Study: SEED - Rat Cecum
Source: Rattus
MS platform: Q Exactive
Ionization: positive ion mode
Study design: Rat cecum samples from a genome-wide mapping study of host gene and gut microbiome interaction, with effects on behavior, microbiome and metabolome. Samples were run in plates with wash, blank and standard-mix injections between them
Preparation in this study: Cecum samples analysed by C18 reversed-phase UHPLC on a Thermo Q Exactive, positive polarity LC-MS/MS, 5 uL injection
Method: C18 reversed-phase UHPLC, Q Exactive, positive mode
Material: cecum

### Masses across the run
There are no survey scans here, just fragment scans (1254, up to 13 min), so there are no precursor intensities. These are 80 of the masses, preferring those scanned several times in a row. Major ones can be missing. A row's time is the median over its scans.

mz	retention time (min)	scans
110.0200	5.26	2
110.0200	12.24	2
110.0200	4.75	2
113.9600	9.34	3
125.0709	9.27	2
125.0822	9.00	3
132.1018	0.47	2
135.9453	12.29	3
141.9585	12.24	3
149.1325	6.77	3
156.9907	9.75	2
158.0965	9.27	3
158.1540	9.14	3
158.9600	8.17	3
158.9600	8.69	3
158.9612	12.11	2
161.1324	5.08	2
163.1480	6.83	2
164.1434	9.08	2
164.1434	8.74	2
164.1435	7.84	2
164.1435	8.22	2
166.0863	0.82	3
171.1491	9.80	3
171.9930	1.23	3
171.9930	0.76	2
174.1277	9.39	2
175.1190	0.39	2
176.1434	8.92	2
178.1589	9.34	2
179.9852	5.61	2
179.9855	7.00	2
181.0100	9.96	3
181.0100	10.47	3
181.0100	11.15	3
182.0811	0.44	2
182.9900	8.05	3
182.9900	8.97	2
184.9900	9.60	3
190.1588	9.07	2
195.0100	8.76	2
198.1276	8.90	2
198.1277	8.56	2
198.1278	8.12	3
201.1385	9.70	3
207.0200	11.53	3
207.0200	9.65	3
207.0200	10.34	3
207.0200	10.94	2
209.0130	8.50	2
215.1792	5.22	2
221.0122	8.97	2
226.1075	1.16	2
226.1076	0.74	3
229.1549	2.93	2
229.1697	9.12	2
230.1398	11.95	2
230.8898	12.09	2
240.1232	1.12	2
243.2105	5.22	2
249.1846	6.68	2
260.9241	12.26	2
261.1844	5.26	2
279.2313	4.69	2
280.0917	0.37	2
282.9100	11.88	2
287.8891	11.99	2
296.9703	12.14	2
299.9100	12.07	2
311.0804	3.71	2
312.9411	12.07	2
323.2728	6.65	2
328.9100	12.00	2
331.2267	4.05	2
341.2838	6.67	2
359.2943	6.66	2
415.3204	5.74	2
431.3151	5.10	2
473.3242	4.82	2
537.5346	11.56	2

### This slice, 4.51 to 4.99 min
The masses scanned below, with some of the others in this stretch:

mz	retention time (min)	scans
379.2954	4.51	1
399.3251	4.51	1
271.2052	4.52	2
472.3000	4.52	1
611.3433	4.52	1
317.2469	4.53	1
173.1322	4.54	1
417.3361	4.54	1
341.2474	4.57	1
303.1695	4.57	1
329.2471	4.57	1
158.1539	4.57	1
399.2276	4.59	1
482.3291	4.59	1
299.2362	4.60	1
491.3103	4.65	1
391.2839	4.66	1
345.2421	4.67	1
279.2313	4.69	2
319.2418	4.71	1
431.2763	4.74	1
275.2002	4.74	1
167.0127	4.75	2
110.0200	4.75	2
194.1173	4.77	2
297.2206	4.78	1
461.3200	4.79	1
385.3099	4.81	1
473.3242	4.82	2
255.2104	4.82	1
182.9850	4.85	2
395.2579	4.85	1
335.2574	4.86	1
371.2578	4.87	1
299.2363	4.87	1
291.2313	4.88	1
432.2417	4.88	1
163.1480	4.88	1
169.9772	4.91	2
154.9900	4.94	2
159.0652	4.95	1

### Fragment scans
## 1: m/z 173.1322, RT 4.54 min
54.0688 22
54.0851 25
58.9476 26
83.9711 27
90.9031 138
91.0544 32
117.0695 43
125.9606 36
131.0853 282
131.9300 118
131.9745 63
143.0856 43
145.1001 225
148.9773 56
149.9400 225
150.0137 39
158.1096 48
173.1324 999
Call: The ion is C13H17+. This scan alone may not settle the call.

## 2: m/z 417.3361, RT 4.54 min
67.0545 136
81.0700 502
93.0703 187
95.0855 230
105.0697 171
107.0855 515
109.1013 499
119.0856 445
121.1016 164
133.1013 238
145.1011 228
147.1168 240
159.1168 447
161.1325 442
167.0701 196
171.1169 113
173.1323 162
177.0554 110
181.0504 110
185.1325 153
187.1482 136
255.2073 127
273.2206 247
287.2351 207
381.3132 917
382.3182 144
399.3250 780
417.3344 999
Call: The ion is C27H45O3+. Estimated probability 1.00. Class: Steroids and steroid derivatives.
Candidates for C27H44O3 [M+H]+, with the chance of each:
  41% Secalciferol, C=C1CCC(O)CC1=CC=C1CCCC2(C)C1CCC2C(C)CCC(O)C(C)(C)O
  7% CC(CO)CCCC(C)C1CC(=O)C2=C3CCC4CC(O)CCC4(C)C3CCC21C
  6% CC1=C(CCC(C)CO)OC2CC3C4CCC5CC(O)CCC5(C)C4CCC3(C)C12
  46% other
Peak assignments:
  67.0545 C5H7+
  81.0700 C6H9+
  93.0703 C7H9+
  95.0855 C7H11+
  105.0697 C8H9+
  107.0855 C8H11+
  109.1013 C8H13+
  119.0856 C9H11+
  121.1016 C9H13+
  133.1013 C10H13+
  145.1011 C11H13+
  147.1168 C11H15+
  159.1168 C12H15+
  161.1325 C12H17+
  167.0701 C9H11O3+
  171.1169 C13H15+
  173.1323 C13H17+
  177.0554 C10H9O3+
  185.1325 C14H17+
  187.1482 C14H19+
  273.2206 C19H29O+ (loss of C8H16O2)
  399.3250 C27H43O2+ (loss of H2O)
  417.3344 C27H45O3+ (precursor)

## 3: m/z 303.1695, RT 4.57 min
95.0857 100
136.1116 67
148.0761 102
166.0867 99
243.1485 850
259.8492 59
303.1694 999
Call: Tentatively CCC1=C(C)C(=O)NC1=Cc1[nH]c(C)c(CCC(=O)O)c1C or a related isomer (C17H22N2O3, [M+H]+). Estimated probability 0.51. Class: Tetrapyrroles and derivatives.
Candidates for C17H22N2O3 [M+H]+, with the chance of each:
  29% CCC1=C(C)C(=O)NC1=Cc1[nH]c(C)c(CCC(=O)O)c1C
  5% CCC1=C(CC)C(=Cc2[nH]cc(CCC(=O)O)c2C)NC1=O
  4% CCC1=C(C)C(=O)NC1=Cc1cc(C)c(CCCC(=O)O)[nH]1
  62% other
Peak assignments:
  95.0857 C7H11+
  136.1116 C9H14N+ (loss of C8H9NO3)
  148.0761 C9H10NO+ (loss of C8H13NO2)
  166.0867 C9H12NO2+ (loss of C8H11NO)
  243.1485 C15H19N2O+ (loss of C2H4O2)
  303.1694 C17H23N2O3+ (precursor)

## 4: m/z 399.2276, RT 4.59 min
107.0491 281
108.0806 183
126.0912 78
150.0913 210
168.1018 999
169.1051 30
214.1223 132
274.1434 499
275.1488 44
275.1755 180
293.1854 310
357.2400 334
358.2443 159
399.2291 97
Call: C23H31N2O4+; most likely C23H30N2O4 as [M+H]+. No structure assigned. This scan alone may not settle the call. Estimated probability 0.79.
Peak assignments:
  107.0491 C7H7O+
  108.0806 C7H10N+
  126.0912 C7H12NO+
  150.0913 C9H12NO+
  168.1018 C9H14NO2+
  214.1223 C14H16NO+ (loss of C9H15NO3)
  274.1434 C16H20NO3+ (loss of C7H11NO)
  275.1755 C16H23N2O2+ (loss of C7H8O2)
  293.1854 C16H25N2O3+ (loss of C7H6O)
  399.2291 C23H31N2O4+ (precursor)

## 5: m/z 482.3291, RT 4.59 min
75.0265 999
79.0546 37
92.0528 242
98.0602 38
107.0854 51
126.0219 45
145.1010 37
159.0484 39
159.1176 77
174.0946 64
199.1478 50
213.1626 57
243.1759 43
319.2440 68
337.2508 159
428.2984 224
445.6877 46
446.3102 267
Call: Tentatively CSCCNC(=O)CCC(C)C1CCC2C3C(O)C(O)C4CC(O)CCC4(C)C3CCC12C (C27H47NO4S, [M+H]+). Estimated probability 0.56. Class: Steroids and steroid derivatives.
Candidates for C27H47NO4S [M+H]+, with the chance of each:
  56% CSCCNC(=O)CCC(C)C1CCC2C3C(O)C(O)C4CC(O)CCC4(C)C3CCC12C
  17% CSCCNC(=O)CCC(C)C1CCC2C3C(O)CC4CC(O)CCC4(C)C3CC(O)C12C
  27% other
Peak assignments:
  75.0265 C3H7S+
  92.0528 C3H10NS+
  107.0854 C8H11+
  126.0219 C2H8NO3S+
  159.1176 C12H15+
  174.0946 C8H16NOS+
  199.1478 C15H19+
  319.2440 C21H35S+ (loss of C6H13NO4)
  428.2984 C27H42NOS+ (loss of 3 H2O)
  446.3102 C27H44NO2S+ (loss of 2 H2O)

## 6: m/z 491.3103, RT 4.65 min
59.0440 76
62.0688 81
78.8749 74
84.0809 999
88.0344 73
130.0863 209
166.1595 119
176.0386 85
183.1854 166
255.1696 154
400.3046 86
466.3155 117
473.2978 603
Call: Ion formula probably C27H43N2O6+. This scan alone may not settle the call. Estimated probability 0.76.
Peak assignments:
  84.0809 C5H10N+
  130.0863 C6H12NO2+
  166.1595 C11H20N+
  183.1854 C11H23N2+
  255.1696 C13H23N2O3+

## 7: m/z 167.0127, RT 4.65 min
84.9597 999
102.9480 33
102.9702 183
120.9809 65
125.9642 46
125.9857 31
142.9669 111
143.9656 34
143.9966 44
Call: Likely inorganic or metal-containing ion. Estimated probability 0.80.

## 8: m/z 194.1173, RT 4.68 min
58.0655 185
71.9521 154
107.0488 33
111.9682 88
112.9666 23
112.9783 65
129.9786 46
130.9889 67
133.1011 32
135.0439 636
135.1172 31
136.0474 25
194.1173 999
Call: C11H16NO2+; most likely C11H16NO2 as [M]+. No structure assigned. Estimated probability 0.81.
Candidates for C11H16NO2 [M]+, with the chance of each:
  48% (4-carboxyphenyl)methyl-trimethylazanium, C[N+](C)(C)Cc1ccc(C(=O)O)cc1
  3% (3-carboxyphenyl)methyl-trimethylazanium, C[N+](C)(C)Cc1cccc(C(=O)O)c1
  49% other
Peak assignments:
  58.0655 C3H8N+ (loss of C8H8O2)
  107.0488 C7H7O+ (loss of C4H9NO)
  133.1011 C10H13+ (loss of CH3NO2)
  135.0439 C8H7O2+ (loss of C3H9N)
  135.1172 C10H15+ (loss of CHNO2)
  194.1173 C11H16NO2+ (precursor)

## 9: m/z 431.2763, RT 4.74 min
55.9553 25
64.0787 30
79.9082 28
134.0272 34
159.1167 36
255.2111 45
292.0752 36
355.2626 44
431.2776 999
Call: Ion formula probably C24H40NaO5+.

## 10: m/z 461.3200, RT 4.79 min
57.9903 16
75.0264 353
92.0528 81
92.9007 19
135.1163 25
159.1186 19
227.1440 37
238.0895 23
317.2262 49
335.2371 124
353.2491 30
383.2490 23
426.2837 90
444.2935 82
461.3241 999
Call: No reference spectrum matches. Candidate ion formulas, none certain: C27H45N2O2S+ 0.19. Mass differences fit NH3 to 444.2935, H2O + NH3 to 426.2837. By mass alone: 135.1163 C10H15+.

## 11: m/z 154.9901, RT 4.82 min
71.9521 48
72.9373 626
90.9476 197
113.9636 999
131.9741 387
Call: Likely inorganic or metal-containing ion. Estimated probability 0.80.

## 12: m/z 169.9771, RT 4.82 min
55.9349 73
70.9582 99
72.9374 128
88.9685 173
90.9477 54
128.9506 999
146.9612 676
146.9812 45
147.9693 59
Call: Likely inorganic or metal-containing ion. Estimated probability 0.80.

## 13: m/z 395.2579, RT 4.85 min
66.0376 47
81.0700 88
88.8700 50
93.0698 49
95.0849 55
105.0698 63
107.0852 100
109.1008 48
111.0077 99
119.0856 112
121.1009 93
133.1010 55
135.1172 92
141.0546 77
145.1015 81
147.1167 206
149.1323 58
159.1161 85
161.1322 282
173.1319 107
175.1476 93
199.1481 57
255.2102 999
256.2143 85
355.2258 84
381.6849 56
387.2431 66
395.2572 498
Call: Ion formula probably C26H35O3+. Another ion of the same compound would help confirm this. Estimated probability 0.88.
Peak assignments:
  81.0700 C6H9+
  93.0698 C7H9+
  95.0849 C7H11+
  105.0698 C8H9+
  107.0852 C8H11+
  109.1008 C8H13+
  111.0077 C5H3O3+
  119.0856 C9H11+
  121.1009 C9H13+
  133.1010 C10H13+
  135.1172 C10H15+
  141.0546 C7H9O3+
  145.1015 C11H13+
  147.1167 C11H15+
  149.1323 C11H17+
  159.1161 C12H15+
  161.1322 C12H17+
  173.1319 C13H17+
  175.1476 C13H19+
  199.1481 C15H19+ (loss of C11H16O3)
  255.2102 C19H27+ (loss of C7H8O3)
  355.2258 C23H31O3+ (loss of C3H4)
  395.2572 C26H35O3+ (precursor)

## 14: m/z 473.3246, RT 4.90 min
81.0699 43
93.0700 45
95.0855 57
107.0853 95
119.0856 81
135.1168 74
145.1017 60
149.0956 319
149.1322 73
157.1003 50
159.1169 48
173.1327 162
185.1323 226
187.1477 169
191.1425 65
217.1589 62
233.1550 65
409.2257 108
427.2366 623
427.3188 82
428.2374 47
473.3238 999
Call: C29H45O5+; most likely C29H44O5 as [M+H]+. No structure assigned. This scan alone may not settle the call. Estimated probability 0.83.
Peak assignments:
  81.0699 C6H9+
  93.0700 C7H9+
  95.0855 C7H11+
  107.0853 C8H11+
  119.0856 C9H11+
  135.1168 C10H15+
  145.1017 C11H13+
  149.0956 C10H13O+
  149.1322 C11H17+
  157.1003 C12H13+
  159.1169 C12H15+
  173.1327 C13H17+
  185.1323 C14H17+
  187.1477 C14H19+
  191.1425 C13H19O+
  217.1589 C15H21O+
  427.3188 C28H43O3+ (loss of CH2O2)
  473.3238 C29H45O5+ (precursor)

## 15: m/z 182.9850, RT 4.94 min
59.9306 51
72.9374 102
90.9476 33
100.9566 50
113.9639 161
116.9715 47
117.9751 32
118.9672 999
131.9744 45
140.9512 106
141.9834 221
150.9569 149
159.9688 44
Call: Likely inorganic or metal-containing ion. Estimated probability 0.80.

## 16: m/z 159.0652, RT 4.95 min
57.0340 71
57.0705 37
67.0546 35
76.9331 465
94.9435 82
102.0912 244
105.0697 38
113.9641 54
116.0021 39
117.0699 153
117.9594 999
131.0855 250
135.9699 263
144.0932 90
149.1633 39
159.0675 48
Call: Likely inorganic or metal-containing ion. This scan alone may not settle the call. Estimated probability 0.78.

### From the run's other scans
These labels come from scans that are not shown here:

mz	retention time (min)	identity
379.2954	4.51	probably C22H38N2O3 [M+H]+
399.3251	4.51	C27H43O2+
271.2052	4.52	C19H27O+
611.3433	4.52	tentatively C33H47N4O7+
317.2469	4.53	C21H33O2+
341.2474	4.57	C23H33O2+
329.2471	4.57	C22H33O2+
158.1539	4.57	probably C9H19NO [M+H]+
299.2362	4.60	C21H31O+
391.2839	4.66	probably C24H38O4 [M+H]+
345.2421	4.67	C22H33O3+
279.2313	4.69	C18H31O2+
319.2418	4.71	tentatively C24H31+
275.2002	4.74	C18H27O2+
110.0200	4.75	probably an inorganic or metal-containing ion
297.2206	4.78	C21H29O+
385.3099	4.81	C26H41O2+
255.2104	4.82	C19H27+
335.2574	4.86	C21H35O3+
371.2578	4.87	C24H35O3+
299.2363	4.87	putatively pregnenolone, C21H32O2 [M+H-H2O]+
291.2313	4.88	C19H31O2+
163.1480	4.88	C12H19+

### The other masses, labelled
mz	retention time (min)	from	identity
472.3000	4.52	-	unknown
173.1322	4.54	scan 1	probably C13H17+
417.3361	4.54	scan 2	C27H45O3+
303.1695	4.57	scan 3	tentatively CCC1=C(C)C(=O)NC1=Cc1[nH]c(C)c(CCC(=O)O)c1C or an isomer, C17H22N2O3 [M+H]+
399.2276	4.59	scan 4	probably C23H30N2O4 [M+H]+
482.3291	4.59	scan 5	tentatively CSCCNC(=O)CCC(C)C1CCC2C3C(O)C(O)C4CC(O)CCC4(C)C3CCC12C, C27H47NO4S [M+H]+
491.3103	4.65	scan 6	tentatively C27H43N2O6+
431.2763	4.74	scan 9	tentatively C24H40NaO5+
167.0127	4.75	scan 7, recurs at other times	probably an inorganic or metal-containing ion (perhaps background, or a peak's tail)
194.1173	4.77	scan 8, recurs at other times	probably C11H16NO2 [M]+ (perhaps background, or a peak's tail)
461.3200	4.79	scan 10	unknown
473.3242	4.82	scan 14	probably C29H44O5 [M+H]+
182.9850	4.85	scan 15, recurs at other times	probably an inorganic or metal-containing ion (perhaps background, or a peak's tail)
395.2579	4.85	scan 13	tentatively C26H35O3+
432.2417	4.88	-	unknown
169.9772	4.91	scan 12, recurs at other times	probably an inorganic or metal-containing ion (perhaps background, or a peak's tail)
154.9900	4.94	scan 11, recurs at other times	probably an inorganic or metal-containing ion (perhaps background, or a peak's tail)
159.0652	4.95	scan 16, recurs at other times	probably an inorganic or metal-containing ion (perhaps background, or a peak's tail)